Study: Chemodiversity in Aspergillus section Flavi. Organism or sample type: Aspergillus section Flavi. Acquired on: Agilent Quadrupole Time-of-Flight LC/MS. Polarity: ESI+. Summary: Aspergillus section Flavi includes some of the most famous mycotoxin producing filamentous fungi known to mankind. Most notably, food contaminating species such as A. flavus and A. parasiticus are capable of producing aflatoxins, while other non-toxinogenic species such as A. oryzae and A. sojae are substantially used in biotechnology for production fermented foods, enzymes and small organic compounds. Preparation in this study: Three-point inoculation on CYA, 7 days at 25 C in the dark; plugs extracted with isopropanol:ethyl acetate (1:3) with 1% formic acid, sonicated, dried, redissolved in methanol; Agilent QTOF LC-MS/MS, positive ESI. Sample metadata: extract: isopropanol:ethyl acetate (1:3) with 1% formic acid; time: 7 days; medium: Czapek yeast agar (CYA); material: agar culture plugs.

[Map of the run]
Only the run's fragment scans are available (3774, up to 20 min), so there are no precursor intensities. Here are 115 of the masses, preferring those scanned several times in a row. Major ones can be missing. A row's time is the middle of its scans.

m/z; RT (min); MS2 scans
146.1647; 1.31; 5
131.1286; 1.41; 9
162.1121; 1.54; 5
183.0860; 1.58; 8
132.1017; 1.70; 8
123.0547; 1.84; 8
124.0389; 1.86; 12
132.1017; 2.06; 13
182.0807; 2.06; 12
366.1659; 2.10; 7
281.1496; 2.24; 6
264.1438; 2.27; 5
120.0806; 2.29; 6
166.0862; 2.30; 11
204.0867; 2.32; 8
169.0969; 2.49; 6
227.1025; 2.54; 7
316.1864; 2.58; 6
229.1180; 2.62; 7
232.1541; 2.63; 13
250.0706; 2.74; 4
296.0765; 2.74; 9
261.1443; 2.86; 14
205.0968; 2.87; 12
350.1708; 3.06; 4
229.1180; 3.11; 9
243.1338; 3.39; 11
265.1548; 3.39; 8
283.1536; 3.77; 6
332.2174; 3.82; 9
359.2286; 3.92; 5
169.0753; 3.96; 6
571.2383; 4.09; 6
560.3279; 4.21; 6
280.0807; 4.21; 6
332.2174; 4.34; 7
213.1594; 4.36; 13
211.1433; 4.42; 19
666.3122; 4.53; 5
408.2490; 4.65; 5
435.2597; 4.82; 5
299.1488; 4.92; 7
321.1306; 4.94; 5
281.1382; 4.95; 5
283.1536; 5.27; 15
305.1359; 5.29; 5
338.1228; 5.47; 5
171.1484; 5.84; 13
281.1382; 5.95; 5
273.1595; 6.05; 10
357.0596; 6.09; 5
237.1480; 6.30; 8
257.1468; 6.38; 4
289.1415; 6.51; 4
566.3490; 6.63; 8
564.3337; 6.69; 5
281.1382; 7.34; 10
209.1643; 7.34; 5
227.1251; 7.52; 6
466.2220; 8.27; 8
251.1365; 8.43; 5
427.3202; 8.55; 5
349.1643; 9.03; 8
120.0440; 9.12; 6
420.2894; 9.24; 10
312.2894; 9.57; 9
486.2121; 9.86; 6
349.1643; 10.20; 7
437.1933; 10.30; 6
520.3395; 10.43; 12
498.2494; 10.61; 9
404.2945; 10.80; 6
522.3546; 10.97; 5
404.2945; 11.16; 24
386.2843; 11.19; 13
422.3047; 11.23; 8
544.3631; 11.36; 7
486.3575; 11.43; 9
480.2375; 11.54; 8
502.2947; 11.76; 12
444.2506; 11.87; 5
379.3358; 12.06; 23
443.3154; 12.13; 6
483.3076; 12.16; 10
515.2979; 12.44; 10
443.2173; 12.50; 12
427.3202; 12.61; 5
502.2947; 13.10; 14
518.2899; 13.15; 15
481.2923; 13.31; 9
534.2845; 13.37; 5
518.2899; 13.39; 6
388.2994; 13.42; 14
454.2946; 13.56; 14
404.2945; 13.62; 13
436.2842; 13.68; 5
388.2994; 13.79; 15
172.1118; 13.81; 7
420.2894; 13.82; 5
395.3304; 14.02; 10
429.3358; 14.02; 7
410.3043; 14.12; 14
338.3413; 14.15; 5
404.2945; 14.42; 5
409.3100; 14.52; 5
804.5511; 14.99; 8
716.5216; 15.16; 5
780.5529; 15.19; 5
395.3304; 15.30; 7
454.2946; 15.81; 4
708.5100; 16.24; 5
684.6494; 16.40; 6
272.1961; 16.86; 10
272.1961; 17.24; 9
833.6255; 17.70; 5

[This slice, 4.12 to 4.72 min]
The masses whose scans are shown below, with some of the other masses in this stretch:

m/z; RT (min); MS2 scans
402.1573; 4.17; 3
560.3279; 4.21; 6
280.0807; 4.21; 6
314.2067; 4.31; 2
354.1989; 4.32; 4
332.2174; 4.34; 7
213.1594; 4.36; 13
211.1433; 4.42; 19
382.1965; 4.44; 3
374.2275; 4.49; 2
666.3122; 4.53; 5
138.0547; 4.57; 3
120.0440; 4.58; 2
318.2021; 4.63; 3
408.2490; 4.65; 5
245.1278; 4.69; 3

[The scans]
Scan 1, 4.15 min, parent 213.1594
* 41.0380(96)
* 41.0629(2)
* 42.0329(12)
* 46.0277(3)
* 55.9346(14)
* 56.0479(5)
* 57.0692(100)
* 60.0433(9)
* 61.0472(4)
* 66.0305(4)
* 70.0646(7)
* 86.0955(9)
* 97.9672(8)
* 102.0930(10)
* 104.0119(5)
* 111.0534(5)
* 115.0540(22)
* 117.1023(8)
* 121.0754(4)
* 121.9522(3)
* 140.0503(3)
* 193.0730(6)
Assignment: Ion formula C11H21N2O2+; adduct and structure open. Confidence 0.92.
Peak formulas, by exact mass: 41.0380 C3H5+ (loss of C8H16N2O2); 42.0329 C2H4N+ (loss of C9H17NO2); 57.0692 C4H9+ (loss of C7H12N2O2); 60.0433 C2H6NO+ (loss of C9H15NO); 70.0646 C4H8N+ (loss of C7H13NO2); 86.0955 C5H12N+ (loss of C6H9NO2); 115.0540 C9H7+; 117.1023 C5H13N2O+ (loss of C6H8O)

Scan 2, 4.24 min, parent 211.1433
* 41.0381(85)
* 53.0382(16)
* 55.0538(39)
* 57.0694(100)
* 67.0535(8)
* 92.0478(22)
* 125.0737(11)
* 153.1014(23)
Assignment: Likely formula C11H18N2O2 ([M+H]+, ion C11H19N2O2+). Confidence 0.93.
Peak formulas, by exact mass: 41.0381 C3H5+ (loss of C8H14N2O2); 53.0382 C4H5+ (loss of C7H14N2O2); 55.0538 C4H7+ (loss of C7H12N2O2); 57.0694 C4H9+ (loss of C7H10N2O2); 67.0535 C5H7+ (loss of C6H12N2O2); 153.1014 C8H13N2O+ (loss of C3H6O)

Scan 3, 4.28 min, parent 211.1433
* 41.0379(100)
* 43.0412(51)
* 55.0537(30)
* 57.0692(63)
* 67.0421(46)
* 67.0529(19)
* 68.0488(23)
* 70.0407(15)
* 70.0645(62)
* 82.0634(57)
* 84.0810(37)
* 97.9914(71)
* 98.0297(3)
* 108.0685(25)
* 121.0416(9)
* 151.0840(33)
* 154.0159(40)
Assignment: Ion formula C11H19N2O2+; adduct and structure open. Confidence 0.94.
Peak formulas, by exact mass: 41.0379 C3H5+ (loss of C8H14N2O2); 55.0537 C4H7+ (loss of C7H12N2O2); 57.0692 C4H9+ (loss of C7H10N2O2); 68.0488 C4H6N+ (loss of C7H13NO2); 70.0645 C4H8N+ (loss of C7H11NO2); 84.0810 C5H10N+ (loss of C6H9NO2); 108.0685 C6H8N2+•

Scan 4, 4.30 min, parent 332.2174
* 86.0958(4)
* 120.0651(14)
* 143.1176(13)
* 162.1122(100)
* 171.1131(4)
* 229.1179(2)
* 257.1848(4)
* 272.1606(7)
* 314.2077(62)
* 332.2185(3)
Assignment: Likely formula C15H29N3O5 ([M+H]+, ion C15H30N3O5+). Confidence 0.99.
Peak formulas, by exact mass: 86.0958 C5H12N+; 120.0651 C4H10NO3+; 143.1176 C7H15N2O+ (loss of C8H15NO4); 162.1122 C7H16NO3+ (loss of C8H14N2O2); 171.1131 C8H15N2O2+ (loss of C7H15NO3); 257.1848 C13H25N2O3+ (loss of C2H5NO2); 272.1606 C12H22N3O4+ (loss of C3H8O); 314.2077 C15H28N3O4+ (loss of H2O); 332.2185 C15H30N3O5+ (precursor)

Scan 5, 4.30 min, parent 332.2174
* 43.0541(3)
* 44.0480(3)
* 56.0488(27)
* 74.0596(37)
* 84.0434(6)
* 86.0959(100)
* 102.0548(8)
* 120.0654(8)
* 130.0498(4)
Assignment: Likely formula C15H29N3O5 ([M+H]+, ion C15H30N3O5+). Confidence 0.99. Class: Carboxylic acids and derivatives.
Peak formulas, by exact mass: 56.0488 C3H6N+; 74.0596 C3H8NO+; 84.0434 C4H6NO+; 86.0959 C5H12N+; 102.0548 C4H8NO2+; 120.0654 C4H10NO3+

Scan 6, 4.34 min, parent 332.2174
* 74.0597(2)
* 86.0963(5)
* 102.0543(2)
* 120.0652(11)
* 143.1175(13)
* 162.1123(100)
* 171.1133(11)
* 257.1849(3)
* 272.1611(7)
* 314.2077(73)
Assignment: Likely formula C15H29N3O5 ([M+H]+, ion C15H30N3O5+). Confidence 0.99. Class: Carboxylic acids and derivatives.
Peak formulas, by exact mass: 86.0963 C5H12N+; 120.0652 C4H10NO3+; 143.1175 C7H15N2O+ (loss of C8H15NO4); 162.1123 C7H16NO3+ (loss of C8H14N2O2); 171.1133 C8H15N2O2+ (loss of C7H15NO3); 314.2077 C15H28N3O4+ (loss of H2O)

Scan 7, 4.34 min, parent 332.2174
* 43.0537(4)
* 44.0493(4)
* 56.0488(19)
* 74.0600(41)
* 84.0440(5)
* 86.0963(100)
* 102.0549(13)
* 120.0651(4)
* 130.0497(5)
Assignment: Likely formula C15H29N3O5 ([M+H]+, ion C15H30N3O5+). Confidence 0.99.
Peak formulas, by exact mass: 44.0493 C2H6N+; 56.0488 C3H6N+; 74.0600 C3H8NO+; 84.0440 C4H6NO+; 86.0963 C5H12N+; 102.0549 C4H8NO2+; 120.0651 C4H10NO3+; 130.0497 C5H8NO3+

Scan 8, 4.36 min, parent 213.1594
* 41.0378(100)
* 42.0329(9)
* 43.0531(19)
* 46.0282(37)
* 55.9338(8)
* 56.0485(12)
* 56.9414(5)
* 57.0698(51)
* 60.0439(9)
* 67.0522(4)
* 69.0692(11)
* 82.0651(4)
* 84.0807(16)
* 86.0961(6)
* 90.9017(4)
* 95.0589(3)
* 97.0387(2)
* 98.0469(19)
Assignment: Likely formula C11H20N2O2 ([M+H]+, ion C11H21N2O2+). Confidence 0.90.
Peak formulas, by exact mass: 41.0378 C3H5+ (loss of C8H16N2O2); 42.0329 C2H4N+ (loss of C9H17NO2); 46.0282 CH4NO+ (loss of C10H17NO); 56.0485 C3H6N+ (loss of C8H15NO2); 57.0698 C4H9+ (loss of C7H12N2O2); 60.0439 C2H6NO+ (loss of C9H15NO); 69.0692 C5H9+ (loss of C6H12N2O2); 84.0807 C5H10N+ (loss of C6H11NO2); 86.0961 C5H12N+ (loss of C6H9NO2)

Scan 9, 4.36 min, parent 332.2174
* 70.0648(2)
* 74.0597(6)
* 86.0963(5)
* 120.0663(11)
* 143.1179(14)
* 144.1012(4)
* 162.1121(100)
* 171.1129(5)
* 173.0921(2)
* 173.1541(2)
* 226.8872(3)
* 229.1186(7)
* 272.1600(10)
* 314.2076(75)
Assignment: Likely formula C15H29N3O5 ([M+H]+, ion C15H30N3O5+). Confidence 0.99. Class: Carboxylic acids and derivatives.
Peak formulas, by exact mass: 74.0597 C3H8NO+; 86.0963 C5H12N+; 120.0663 C4H10NO3+; 143.1179 C7H15N2O+ (loss of C8H15NO4); 162.1121 C7H16NO3+ (loss of C8H14N2O2); 171.1129 C8H15N2O2+ (loss of C7H15NO3); 229.1186 C10H17N2O4+ (loss of C5H13NO); 272.1600 C12H22N3O4+ (loss of C3H8O); 314.2076 C15H28N3O4+ (loss of H2O)

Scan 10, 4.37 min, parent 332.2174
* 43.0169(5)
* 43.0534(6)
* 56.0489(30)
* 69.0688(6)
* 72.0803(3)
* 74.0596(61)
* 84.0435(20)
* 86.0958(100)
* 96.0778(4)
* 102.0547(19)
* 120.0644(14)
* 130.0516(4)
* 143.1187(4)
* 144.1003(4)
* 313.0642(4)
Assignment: Likely formula C15H29N3O5 ([M+H]+, ion C15H30N3O5+). Confidence 0.99.
Peak formulas, by exact mass: 43.0169 C2H3O+; 43.0534 C3H7+; 56.0489 C3H6N+; 69.0688 C5H9+; 74.0596 C3H8NO+; 84.0435 C4H6NO+; 86.0958 C5H12N+; 102.0547 C4H8NO2+; 120.0644 C4H10NO3+

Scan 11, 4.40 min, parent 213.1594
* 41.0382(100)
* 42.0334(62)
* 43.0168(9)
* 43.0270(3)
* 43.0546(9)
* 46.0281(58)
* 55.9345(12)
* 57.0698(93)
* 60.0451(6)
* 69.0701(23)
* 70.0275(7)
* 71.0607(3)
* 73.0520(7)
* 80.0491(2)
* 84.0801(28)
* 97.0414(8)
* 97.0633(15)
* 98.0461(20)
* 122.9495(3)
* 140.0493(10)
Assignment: Likely formula C11H20N2O2 ([M+H]+, ion C11H21N2O2+). Confidence 0.90.
Peak formulas, by exact mass: 41.0382 C3H5+ (loss of C8H16N2O2); 42.0334 C2H4N+ (loss of C9H17NO2); 43.0168 C2H3O+ (loss of C9H18N2O); 43.0546 C3H7+ (loss of C8H14N2O2); 46.0281 CH4NO+ (loss of C10H17NO); 57.0698 C4H9+ (loss of C7H12N2O2); 60.0451 C2H6NO+ (loss of C9H15NO); 69.0701 C5H9+ (loss of C6H12N2O2); 84.0801 C5H10N+ (loss of C6H11NO2)

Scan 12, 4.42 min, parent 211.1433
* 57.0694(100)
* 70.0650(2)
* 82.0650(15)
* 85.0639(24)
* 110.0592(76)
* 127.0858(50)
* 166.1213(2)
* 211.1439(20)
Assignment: Ion formula C11H19N2O2+; adduct and structure open. Confidence 0.99.
Peak formulas, by exact mass: 57.0694 C4H9+ (loss of C7H10N2O2); 82.0650 C5H8N+ (loss of C6H11NO2); 85.0639 C5H9O+ (loss of C6H10N2O); 110.0592 C6H8NO+ (loss of C5H11NO); 127.0858 C6H11N2O+ (loss of C5H8O); 211.1439 C11H19N2O2+ (precursor)

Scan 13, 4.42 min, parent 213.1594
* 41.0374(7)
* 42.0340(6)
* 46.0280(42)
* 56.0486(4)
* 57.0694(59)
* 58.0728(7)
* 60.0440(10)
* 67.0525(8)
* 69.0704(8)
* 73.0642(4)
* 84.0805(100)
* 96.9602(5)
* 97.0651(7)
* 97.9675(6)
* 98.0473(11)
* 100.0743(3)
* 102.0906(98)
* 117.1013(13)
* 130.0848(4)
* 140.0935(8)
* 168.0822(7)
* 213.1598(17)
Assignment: Likely formula C11H20N2O2 ([M+H]+, ion C11H21N2O2+). Confidence 0.89.
Peak formulas, by exact mass: 42.0340 C2H4N+ (loss of C9H17NO2); 46.0280 CH4NO+ (loss of C10H17NO); 57.0694 C4H9+ (loss of C7H12N2O2); 60.0440 C2H6NO+ (loss of C9H15NO); 69.0704 C5H9+ (loss of C6H12N2O2); 73.0642 C4H9O+ (loss of C7H12N2O); 84.0805 C5H10N+ (loss of C6H11NO2); 97.0651 C6H9O+ (loss of C5H12N2O); 102.0906 C5H12NO+ (loss of C6H9NO); 117.1013 C5H13N2O+ (loss of C6H8O); 213.1598 C11H21N2O2+ (precursor)

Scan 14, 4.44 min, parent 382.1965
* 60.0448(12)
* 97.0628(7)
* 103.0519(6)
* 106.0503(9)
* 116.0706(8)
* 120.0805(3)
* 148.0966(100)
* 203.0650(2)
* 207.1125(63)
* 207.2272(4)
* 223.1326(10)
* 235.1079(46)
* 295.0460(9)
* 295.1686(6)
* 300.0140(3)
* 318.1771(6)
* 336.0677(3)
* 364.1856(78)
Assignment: Likely formula C18H27N3O6 ([M+H]+, ion C18H28N3O6+). Confidence 0.98.
Peak formulas, by exact mass: 60.0448 C2H6NO+; 106.0503 C3H8NO3+; 116.0706 C5H10NO2+; 148.0966 C6H14NO3+; 207.1125 C11H15N2O2+ (loss of C7H13NO4); 223.1326 C13H19O3+ (loss of C5H9N3O3); 235.1079 C12H15N2O3+ (loss of C6H13NO3); 364.1856 C18H26N3O5+ (loss of H2O)

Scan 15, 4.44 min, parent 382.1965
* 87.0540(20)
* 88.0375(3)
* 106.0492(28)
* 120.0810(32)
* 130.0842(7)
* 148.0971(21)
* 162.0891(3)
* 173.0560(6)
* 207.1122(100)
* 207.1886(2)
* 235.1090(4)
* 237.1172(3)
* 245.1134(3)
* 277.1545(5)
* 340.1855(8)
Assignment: Likely formula C18H27N3O6 ([M+H]+, ion C18H28N3O6+). Confidence 0.99.
Peak formulas, by exact mass: 106.0492 C3H8NO3+; 120.0810 C8H10N+; 148.0971 C6H14NO3+; 173.0560 C6H9N2O4+; 207.1122 C11H15N2O2+ (loss of C7H13NO4); 277.1545 C15H21N2O3+ (loss of C3H7NO3); 340.1855 C16H26N3O5+ (loss of C2H2O)

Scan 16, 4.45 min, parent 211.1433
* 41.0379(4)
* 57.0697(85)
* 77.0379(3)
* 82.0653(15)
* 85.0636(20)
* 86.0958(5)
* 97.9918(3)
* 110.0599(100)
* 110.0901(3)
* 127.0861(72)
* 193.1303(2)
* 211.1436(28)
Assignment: Likely formula C11H18N2O2 ([M+H]+, ion C11H19N2O2+). Confidence 0.85.
Peak formulas, by exact mass: 41.0379 C3H5+ (loss of C8H14N2O2); 57.0697 C4H9+ (loss of C7H10N2O2); 82.0653 C5H8N+ (loss of C6H11NO2); 86.0958 C5H12N+ (loss of C6H7NO2); 110.0599 C6H8NO+ (loss of C5H11NO); 127.0861 C6H11N2O+ (loss of C5H8O); 211.1436 C11H19N2O2+ (precursor)

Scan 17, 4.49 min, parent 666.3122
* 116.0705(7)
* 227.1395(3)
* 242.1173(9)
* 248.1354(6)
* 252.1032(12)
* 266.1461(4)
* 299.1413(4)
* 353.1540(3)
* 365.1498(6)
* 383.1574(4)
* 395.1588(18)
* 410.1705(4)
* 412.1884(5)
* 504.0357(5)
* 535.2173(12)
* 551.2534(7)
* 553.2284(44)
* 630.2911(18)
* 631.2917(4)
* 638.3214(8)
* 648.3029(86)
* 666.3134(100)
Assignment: Best ion formula, uncertain: C34H44N5O9+. A better scan would help confirm this. Confidence 0.76.
Peak formulas, by exact mass: 116.0705 C5H10NO2+; 242.1173 C15H16NO2+; 248.1354 C8H18N5O4+; 266.1461 C8H20N5O5+; 365.1498 C21H21N2O4+; 395.1588 C22H23N2O5+; 410.1705 C22H24N3O5+; 535.2173 C28H31N4O7+ (loss of C6H13NO2); 553.2284 C28H33N4O8+ (loss of C6H11NO); 630.2911 C34H40N5O7+ (loss of 2 H2O); 648.3029 C34H42N5O8+ (loss of H2O); 666.3134 C34H44N5O9+ (precursor)

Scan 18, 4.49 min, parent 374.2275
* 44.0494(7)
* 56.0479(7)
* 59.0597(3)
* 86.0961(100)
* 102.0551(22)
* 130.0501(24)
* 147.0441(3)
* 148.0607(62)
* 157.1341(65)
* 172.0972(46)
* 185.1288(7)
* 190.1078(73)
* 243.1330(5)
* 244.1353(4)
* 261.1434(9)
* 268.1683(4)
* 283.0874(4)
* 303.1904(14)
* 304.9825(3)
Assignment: Likely formula C17H31N3O6 ([M+H]+, ion C17H32N3O6+). Confidence 0.97. Class: Polypeptides.
Peak formulas, by exact mass: 44.0494 C2H6N+; 86.0961 C5H12N+; 102.0551 C4H8NO2+; 130.0501 C5H8NO3+; 148.0607 C5H10NO4+; 157.1341 C8H17N2O+; 172.0972 C8H14NO3+; 185.1288 C9H17N2O2+ (loss of C8H15NO4); 190.1078 C8H16NO4+ (loss of C9H16N2O2); 243.1330 C11H19N2O4+ (loss of C6H13NO2); 261.1434 C11H21N2O5+ (loss of C6H11NO); 303.1904 C14H27N2O5+ (loss of C3H5NO)

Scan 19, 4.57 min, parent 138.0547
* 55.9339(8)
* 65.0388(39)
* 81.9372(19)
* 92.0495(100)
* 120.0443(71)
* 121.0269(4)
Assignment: Ion formula C7H8NO2+; adduct and structure open. Confidence 1.00. Class: Benzene and substituted derivatives.
Peak formulas, by exact mass: 65.0388 C5H5+ (loss of C2H3NO2); 92.0495 C6H6N+ (loss of CH2O2); 120.0443 C7H6NO+ (loss of H2O)

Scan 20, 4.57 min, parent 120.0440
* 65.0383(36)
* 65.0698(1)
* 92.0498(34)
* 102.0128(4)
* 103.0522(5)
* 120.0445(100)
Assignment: Ion formula C7H6NO+; adduct and structure open. Confidence 1.00.
Peak formulas, by exact mass: 65.0383 C5H5+ (loss of C2HNO); 92.0498 C6H6N+ (loss of CO); 120.0445 C7H6NO+ (precursor)

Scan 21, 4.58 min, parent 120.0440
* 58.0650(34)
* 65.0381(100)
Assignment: Ion formula C7H6NO+; adduct and structure open. Confidence 0.92.
Peak formulas, by exact mass: 65.0381 C5H5+ (loss of C2HNO)

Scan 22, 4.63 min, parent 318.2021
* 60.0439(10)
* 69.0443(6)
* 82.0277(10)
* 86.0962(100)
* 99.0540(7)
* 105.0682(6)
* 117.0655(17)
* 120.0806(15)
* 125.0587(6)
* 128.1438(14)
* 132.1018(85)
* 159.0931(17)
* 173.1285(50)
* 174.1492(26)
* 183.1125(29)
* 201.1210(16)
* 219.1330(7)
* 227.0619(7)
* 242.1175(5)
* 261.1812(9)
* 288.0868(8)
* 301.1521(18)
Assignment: Likely formula C14H27N3O5 ([M+H]+, ion C14H28N3O5+). Confidence 0.80.
Peak formulas, by exact mass: 60.0439 C2H6NO+; 69.0443 C3H5N2+; 82.0277 C4H4NO+; 86.0962 C5H12N+; 117.0655 C4H9N2O2+; 120.0806 C8H10N+; 125.0587 C7H9O2+ (loss of C7H19N3O3); 128.1438 C8H18N+ (loss of C6H10N2O5); 132.1018 C6H14NO2+ (loss of C8H14N2O3); 173.1285 C8H17N2O2+ (loss of C6H11NO3); 174.1492 C9H20NO2+ (loss of C5H8N2O3); 183.1125 C9H15N2O2+ (loss of C5H13NO3); 219.1330 C9H19N2O4+ (loss of C5H9NO); 261.1812 C12H25N2O4+ (loss of C2H3NO)
Candidates for C14H27N3O5 [M+H]+, with the chance of each: Ser-Leu-Val, CC(C)CC(NC(=O)C(N)CO)C(=O)NC(C(=O)O)C(C)C, p=0.15; Val-Ser-Leu, CC(C)CC(NC(=O)C(CO)NC(=O)C(N)C(C)C)C(=O)O, p=0.10; Ser-Ile-Val, CCC(C)C(NC(=O)C(N)CO)C(=O)NC(C(=O)O)C(C)C, p=0.09; Val-Ser-Ile, CCC(C)C(NC(=O)C(CO)NC(=O)C(N)C(C)C)C(=O)O, p=0.08; Leu-Ser-Val, CC(C)CC(N)C(=O)NC(CO)C(=O)NC(C(=O)O)C(C)C, p=0.07; something else, p=0.51

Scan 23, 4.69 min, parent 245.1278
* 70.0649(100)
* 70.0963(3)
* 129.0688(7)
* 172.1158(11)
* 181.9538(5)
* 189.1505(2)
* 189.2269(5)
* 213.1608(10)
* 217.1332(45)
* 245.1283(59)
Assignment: [M+H]+ of C14H16N2O2; a weak lead is cyclo(L-Phe-D-Pro), O=C1NC(Cc2ccccc2)C(=O)N2CCCC12 or something close to it. Confidence 0.61. Class: Carboxylic acids and derivatives.
Peak formulas, by exact mass: 70.0649 C4H8N+ (loss of C10H9NO2); 129.0688 C10H9+ (loss of C4H8N2O2); 217.1332 C13H17N2O+ (loss of CO); 245.1283 C14H17N2O2+ (precursor)

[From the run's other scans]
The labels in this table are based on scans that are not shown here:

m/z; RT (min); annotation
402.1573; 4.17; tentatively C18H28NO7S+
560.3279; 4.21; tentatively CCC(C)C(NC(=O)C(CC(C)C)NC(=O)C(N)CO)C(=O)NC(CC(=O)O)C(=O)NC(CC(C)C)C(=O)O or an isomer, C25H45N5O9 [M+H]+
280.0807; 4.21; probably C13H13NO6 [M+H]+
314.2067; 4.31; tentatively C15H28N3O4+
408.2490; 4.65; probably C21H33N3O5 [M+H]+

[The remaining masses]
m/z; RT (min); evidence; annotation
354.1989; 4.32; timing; probably [M+Na]+ of the molecule that gives 332.2174 (C15H29N3O5)
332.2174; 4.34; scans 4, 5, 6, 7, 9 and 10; probably C15H29N3O5 [M+H]+
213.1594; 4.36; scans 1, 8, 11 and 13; probably C11H20N2O2 [M+H]+
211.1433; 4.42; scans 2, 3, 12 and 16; probably C11H18N2O2 [M+H]+
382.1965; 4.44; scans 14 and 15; probably C18H27N3O6 [M+H]+
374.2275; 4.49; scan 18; probably C17H31N3O6 [M+H]+
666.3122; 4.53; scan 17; tentatively C34H44N5O9+
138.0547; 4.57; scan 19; C7H8NO2+
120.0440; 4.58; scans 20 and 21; C7H6NO+
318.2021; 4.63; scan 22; probably C14H27N3O5 [M+H]+
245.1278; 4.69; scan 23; tentatively cyclo(L-Phe-D-Pro) or an isomer, C14H16N2O2 [M+H]+

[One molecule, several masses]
- At 4.34 min, 2 masses probably come from one molecule, C15H29N3O5: 332.2174 [M+H]+ and 354.1989 [M+Na]+.